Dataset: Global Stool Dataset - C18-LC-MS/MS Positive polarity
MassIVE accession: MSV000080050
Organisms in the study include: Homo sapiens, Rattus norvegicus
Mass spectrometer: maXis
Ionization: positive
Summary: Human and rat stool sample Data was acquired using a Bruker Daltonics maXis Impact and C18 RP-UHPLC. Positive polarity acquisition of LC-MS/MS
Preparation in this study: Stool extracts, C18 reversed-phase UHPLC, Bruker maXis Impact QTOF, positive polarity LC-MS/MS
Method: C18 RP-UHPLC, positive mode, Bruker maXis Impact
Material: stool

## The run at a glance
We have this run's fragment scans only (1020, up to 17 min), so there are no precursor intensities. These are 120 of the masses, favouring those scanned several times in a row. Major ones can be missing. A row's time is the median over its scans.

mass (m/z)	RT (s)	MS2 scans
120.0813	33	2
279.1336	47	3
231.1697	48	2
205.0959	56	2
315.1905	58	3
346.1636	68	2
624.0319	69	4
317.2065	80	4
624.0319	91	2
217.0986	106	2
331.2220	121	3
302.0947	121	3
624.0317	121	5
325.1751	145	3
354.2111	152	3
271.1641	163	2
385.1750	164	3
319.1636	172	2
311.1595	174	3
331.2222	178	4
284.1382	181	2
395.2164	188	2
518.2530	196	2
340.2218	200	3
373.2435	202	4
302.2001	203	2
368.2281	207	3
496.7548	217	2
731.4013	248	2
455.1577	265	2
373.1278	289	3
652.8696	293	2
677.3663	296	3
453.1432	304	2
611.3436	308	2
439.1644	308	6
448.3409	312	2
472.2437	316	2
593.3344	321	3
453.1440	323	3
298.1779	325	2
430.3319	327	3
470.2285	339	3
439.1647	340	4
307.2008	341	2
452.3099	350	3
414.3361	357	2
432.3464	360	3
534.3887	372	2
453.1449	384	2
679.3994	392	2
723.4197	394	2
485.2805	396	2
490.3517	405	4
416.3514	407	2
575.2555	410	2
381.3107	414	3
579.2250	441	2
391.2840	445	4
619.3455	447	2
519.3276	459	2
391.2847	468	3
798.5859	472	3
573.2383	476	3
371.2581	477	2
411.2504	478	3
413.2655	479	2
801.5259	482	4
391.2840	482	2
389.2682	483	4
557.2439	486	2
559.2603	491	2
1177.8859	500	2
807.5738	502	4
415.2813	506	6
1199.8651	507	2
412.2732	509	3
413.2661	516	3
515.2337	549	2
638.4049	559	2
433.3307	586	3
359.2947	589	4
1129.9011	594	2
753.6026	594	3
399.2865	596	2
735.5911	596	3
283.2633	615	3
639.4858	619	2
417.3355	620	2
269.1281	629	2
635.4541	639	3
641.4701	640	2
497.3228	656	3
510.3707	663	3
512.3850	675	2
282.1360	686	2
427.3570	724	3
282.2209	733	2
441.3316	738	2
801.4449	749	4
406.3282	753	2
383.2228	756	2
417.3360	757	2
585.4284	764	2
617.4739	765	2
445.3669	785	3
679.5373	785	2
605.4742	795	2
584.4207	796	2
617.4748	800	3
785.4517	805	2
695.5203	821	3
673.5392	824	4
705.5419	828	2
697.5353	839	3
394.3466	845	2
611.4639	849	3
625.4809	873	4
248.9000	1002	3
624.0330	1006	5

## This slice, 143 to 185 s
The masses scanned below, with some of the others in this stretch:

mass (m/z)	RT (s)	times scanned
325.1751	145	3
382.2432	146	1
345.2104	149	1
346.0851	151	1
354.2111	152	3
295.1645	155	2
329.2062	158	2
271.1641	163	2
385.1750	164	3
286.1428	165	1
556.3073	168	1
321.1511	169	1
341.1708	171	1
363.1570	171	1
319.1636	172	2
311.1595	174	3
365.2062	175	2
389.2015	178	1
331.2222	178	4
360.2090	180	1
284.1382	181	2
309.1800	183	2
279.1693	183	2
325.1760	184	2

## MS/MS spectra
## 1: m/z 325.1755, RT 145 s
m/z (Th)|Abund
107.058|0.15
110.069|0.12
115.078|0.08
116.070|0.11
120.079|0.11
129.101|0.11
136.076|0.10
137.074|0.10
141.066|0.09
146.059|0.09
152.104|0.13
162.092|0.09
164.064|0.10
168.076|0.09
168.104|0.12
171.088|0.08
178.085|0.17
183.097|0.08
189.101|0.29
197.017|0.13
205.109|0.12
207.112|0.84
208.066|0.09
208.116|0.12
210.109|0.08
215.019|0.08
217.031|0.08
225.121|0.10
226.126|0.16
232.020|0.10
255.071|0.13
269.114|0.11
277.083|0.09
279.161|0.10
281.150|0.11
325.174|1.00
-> Tentative composition C16H25N2O5+. This scan alone may not settle the call.

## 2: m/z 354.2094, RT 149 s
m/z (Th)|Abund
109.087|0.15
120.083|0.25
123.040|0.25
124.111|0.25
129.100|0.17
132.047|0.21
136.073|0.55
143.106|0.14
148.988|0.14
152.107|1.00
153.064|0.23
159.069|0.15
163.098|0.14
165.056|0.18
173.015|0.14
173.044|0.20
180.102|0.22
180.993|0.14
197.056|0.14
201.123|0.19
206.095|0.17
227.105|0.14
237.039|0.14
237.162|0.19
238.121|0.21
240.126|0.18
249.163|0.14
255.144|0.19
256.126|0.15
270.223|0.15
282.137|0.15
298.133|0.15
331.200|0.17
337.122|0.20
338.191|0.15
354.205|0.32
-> Fragments with one fitting formula: 152.107 C9H14NO+, 124.111 C8H14N+. No formula scored well. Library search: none.

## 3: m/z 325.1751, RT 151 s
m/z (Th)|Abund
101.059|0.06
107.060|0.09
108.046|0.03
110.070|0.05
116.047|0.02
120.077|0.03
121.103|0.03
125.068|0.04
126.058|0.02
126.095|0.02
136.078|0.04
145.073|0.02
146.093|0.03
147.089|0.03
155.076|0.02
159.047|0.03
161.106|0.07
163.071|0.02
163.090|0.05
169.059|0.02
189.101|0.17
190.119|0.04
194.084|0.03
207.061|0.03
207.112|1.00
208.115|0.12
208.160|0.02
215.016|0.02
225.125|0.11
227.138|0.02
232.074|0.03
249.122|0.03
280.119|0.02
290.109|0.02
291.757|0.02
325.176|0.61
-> Tentative composition C16H25N2O5+.
Peaks: 101.059: C5H9O2+; 107.060: C6H7N2+; 161.106: C10H13N2+; 189.101: C11H13N2O+; 207.112: C11H15N2O2+; 325.176: C16H25N2O5+ precursor

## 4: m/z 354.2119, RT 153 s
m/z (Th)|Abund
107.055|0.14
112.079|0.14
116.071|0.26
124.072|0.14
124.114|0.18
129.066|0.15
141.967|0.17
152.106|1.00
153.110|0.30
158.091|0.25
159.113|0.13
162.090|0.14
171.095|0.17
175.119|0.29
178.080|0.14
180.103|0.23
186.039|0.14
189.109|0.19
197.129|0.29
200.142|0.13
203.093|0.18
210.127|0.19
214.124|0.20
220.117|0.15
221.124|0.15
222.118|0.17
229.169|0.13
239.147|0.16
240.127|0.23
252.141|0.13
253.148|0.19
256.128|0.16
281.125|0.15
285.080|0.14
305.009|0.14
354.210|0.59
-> Fragments with one fitting formula: 158.091 C6H12N3O2+, 116.071 C5H10NO2+. No formula scored well. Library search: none.

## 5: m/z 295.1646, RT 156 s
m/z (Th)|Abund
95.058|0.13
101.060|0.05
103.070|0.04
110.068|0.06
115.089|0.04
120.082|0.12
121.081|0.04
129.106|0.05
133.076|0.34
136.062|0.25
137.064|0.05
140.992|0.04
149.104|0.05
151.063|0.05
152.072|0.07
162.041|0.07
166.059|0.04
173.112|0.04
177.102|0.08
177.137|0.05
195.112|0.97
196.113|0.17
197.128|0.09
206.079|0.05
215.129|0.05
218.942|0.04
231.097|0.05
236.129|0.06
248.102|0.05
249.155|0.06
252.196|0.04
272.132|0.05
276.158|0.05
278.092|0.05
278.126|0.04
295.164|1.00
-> Ion formula C15H23N2O4+; adduct and structure open. This scan alone may not settle the call.
Peaks: 101.060: C5H9O2+; 133.076: C8H9N2+; 177.102: C10H13N2O+; 195.112: C10H15N2O2+; 197.128: C10H17N2O2+; 295.164: C15H23N2O4+ precursor

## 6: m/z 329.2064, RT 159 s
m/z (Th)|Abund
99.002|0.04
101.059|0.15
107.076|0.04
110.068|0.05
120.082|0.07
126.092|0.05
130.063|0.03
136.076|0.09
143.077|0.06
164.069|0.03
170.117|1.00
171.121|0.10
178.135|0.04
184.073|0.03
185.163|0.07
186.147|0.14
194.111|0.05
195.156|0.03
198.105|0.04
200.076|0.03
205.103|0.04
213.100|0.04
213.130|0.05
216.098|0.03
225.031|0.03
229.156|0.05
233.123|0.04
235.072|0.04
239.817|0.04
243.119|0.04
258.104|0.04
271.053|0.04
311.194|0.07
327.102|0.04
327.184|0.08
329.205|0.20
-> Ion C16H29N2O5+, likely [M+H]+ of C16H28N2O5; structure open.
Peaks: 101.059: C5H9O2+; 136.076: C8H10NO+; 170.117: C9H16NO2+; 311.194: C16H27N2O4+; 329.205: C16H29N2O5+ precursor

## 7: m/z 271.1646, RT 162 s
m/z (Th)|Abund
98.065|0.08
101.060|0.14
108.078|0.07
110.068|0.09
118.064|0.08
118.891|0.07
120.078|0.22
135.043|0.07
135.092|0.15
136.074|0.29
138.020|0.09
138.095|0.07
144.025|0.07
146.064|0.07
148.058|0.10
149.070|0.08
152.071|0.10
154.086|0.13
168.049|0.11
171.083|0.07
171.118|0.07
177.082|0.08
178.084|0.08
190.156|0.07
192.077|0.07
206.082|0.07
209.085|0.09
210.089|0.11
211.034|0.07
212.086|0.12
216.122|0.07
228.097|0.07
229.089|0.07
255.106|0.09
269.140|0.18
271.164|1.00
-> Fragments with one fitting formula: 154.086 C8H12NO2+, 152.071 C8H10NO2+, 135.092 C8H11N2+, 101.060 C5H9O2+. No formula scored well. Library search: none.

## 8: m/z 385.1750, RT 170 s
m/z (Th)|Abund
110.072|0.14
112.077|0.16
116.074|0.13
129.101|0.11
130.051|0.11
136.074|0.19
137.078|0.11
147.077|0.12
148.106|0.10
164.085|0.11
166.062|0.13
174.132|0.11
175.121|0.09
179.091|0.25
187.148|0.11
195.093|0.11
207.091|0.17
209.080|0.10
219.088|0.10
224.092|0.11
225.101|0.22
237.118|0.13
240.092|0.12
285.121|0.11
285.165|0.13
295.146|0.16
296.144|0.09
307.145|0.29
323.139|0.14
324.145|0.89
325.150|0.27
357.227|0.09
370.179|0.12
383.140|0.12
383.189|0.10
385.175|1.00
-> Tentative composition C21H25N2O5+.

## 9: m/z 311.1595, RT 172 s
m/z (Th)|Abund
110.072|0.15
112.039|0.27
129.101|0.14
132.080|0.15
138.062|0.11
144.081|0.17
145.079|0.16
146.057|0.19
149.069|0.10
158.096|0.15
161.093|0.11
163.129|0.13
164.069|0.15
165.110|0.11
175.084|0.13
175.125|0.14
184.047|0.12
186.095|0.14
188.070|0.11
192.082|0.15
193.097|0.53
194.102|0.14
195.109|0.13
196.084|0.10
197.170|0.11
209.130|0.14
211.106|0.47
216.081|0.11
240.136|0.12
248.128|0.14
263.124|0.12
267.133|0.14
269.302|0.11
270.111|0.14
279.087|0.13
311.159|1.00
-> Tentative composition C15H23N2O5+.
Peaks: 112.039: C5H6NO2+; 129.101: C6H13N2O+; 132.080: C9H10N+; 144.081: C10H10N+; 158.096: C11H12N+; 164.069: C9H10NO2+; 184.047: C7H8N2O4+•; 193.097: C10H13N2O2+; 196.084: C9H12N2O3+•; 211.106: C10H15N2O3+; 240.136: C13H20O4+•; 248.128: C14H18NO3+; 267.133: C13H19N2O4+; 311.159: C15H23N2O5+ precursor

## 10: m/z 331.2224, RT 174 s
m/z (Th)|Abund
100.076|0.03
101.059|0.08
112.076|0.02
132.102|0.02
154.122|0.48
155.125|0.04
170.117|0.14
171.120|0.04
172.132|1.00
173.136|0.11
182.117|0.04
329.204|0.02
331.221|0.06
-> Ion C16H31N2O5+, likely [M+H]+ of C16H30N2O5; structure open. This scan alone may not settle the call.
Peaks: 101.059: C5H9O2+; 154.122: C9H16NO+; 170.117: C9H16NO2+; 172.132: C9H18NO2+; 331.221: C16H31N2O5+ precursor

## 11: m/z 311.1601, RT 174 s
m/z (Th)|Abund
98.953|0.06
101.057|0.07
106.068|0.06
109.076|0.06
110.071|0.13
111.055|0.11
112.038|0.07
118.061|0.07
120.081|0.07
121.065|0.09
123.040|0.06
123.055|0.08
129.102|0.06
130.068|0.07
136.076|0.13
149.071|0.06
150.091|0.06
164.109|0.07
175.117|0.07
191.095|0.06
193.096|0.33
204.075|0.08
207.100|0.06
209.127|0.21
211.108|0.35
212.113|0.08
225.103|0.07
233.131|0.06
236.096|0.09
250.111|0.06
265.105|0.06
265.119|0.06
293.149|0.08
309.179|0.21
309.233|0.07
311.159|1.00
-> Precursor loses H2O to 293.149, C2H6O to 265.119. Fragments with one fitting formula: 150.091 C9H12NO+, 136.076 C8H10NO+, 129.102 C6H13N2O+, 123.055 C6H7N2O+, 120.081 C8H10N+, 111.055 C5H7N2O+, 110.071 C5H8N3+, 109.076 C6H9N2+. No formula scored well. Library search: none.

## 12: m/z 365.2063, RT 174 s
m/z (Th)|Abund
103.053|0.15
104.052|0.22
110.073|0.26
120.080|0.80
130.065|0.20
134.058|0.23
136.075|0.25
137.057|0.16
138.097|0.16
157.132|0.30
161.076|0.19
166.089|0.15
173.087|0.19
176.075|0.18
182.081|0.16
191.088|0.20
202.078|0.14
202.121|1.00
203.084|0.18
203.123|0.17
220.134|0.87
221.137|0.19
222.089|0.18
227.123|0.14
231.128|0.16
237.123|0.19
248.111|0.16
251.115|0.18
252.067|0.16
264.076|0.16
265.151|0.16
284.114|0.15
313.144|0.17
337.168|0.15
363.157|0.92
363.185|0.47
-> Tentative composition C19H29N2O5+.

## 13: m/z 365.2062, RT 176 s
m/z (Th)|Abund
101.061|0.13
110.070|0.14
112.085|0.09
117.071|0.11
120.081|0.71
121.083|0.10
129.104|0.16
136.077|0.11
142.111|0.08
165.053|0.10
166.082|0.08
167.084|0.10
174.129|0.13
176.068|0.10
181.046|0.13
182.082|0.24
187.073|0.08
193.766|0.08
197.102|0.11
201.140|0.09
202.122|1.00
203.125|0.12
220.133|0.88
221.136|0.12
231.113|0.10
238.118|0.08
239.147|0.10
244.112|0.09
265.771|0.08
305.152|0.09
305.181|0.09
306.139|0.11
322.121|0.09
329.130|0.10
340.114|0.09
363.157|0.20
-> Ion C19H29N2O5+, likely [M+H]+ of C19H28N2O5; structure open.
Candidates, with the chance of each: CC(C)C(NC(=O)OC(C)(C)C)C(=O)NC(Cc1ccccc1)C(=O)O as [M+H]+: 5%; CC(C)C1OC(=O)C(C(C)C)OC(=O)C(Cc2ccccc2)NC1=O as [M+NH4]+ (in silico): 3%; CCCC(NC(=O)OC(C)(C)C)C(=O)NC(Cc1ccccc1)C(=O)O as [M+H]+: 3%; other: 89%
Peaks: 120.081: C8H10N+; 167.084: C13H11+; 182.082: C9H12NO3+; 202.122: C13H16NO+; 220.133: C13H18NO2+; 231.113: C13H15N2O2+

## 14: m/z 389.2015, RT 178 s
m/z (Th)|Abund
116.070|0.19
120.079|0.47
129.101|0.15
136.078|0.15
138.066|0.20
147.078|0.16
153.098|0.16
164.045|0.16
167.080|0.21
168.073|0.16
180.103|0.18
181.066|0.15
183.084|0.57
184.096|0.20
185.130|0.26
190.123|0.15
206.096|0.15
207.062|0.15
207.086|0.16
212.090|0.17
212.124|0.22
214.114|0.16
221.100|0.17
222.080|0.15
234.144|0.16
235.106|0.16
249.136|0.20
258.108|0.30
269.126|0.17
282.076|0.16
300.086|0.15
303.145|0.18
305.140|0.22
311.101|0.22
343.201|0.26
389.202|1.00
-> Fragments with one fitting formula: 138.066 C6H8N3O+, 116.070 C5H10NO2+. No formula scored well. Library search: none.

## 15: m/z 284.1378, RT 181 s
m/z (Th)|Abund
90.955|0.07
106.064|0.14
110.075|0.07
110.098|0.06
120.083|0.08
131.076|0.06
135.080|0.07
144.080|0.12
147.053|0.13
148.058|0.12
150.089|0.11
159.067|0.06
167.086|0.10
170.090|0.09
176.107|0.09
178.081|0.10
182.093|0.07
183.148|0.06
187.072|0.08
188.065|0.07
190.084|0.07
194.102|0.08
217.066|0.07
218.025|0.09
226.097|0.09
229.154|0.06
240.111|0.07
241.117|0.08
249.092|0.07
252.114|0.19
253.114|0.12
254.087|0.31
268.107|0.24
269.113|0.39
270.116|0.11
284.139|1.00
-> Tentative composition C16H18N3O2+. This scan alone may not settle the call.

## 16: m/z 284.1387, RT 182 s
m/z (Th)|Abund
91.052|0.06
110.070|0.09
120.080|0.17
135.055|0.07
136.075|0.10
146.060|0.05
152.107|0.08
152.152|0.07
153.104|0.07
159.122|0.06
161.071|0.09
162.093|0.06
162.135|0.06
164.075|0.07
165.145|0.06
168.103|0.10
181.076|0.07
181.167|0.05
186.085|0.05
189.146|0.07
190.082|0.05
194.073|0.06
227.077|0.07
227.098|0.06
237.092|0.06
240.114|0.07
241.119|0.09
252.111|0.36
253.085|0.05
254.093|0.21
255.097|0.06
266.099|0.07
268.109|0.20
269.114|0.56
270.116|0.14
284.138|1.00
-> Ion C16H18N3O2+, likely [M+H]+ of C16H17N3O2; structure open.

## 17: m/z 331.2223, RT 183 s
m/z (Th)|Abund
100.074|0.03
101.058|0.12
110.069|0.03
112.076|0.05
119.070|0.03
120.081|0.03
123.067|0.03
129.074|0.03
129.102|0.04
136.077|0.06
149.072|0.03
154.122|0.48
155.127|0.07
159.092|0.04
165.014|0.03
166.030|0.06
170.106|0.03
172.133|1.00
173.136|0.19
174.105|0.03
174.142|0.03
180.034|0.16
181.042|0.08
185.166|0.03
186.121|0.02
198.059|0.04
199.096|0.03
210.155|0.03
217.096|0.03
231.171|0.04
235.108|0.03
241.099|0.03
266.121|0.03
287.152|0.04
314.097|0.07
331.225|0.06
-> Ion C16H31N2O5+, likely [M+H]+ of C16H30N2O5; structure open. Likely class: Carboxylic acids and derivatives.
Peaks: 129.102: C6H13N2O+; 154.122: C9H16NO+; 172.133: C9H18NO2+; 331.225: C16H31N2O5+ precursor

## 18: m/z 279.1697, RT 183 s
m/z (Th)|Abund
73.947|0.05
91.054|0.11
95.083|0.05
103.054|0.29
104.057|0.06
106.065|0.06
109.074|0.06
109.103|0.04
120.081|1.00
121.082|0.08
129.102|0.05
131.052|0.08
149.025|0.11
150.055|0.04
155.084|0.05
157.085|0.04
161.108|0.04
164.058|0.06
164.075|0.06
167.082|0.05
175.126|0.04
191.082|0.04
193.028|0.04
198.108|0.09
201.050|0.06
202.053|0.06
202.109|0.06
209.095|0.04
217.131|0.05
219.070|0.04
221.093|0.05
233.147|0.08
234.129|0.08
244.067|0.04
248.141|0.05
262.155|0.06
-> Ion C15H23N2O3+, likely [M+H]+ of C15H22N2O3; structure open.
Peaks: 91.054: C7H7+; 103.054: C8H7+; 106.065: C7H8N+; 120.081: C8H10N+; 129.102: C6H13N2O+; 157.085: C8H13O3+; 167.082: C8H11N2O2+; 191.082: C10H11N2O2+

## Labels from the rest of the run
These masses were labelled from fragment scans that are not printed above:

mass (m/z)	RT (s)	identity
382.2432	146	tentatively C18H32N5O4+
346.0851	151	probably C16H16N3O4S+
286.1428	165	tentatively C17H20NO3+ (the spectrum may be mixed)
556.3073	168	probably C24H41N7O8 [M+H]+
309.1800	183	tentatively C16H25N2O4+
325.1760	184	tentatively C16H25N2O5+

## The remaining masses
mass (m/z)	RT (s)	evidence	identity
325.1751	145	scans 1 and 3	tentatively C16H25N2O5+
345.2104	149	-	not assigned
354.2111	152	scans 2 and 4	not assigned
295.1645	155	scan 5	probably C15H23N2O4+
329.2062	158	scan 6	probably C16H28N2O5 [M+H]+
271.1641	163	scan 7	not assigned
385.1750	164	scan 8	tentatively C21H25N2O5+
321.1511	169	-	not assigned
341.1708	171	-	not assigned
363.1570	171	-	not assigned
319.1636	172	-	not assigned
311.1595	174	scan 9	tentatively C15H23N2O5+
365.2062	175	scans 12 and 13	probably C19H28N2O5 [M+H]+
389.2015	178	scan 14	not assigned
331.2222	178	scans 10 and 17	probably C16H30N2O5 [M+H]+
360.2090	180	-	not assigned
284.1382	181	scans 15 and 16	probably C16H17N3O2 [M+H]+
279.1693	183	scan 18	probably C15H22N2O3 [M+H]+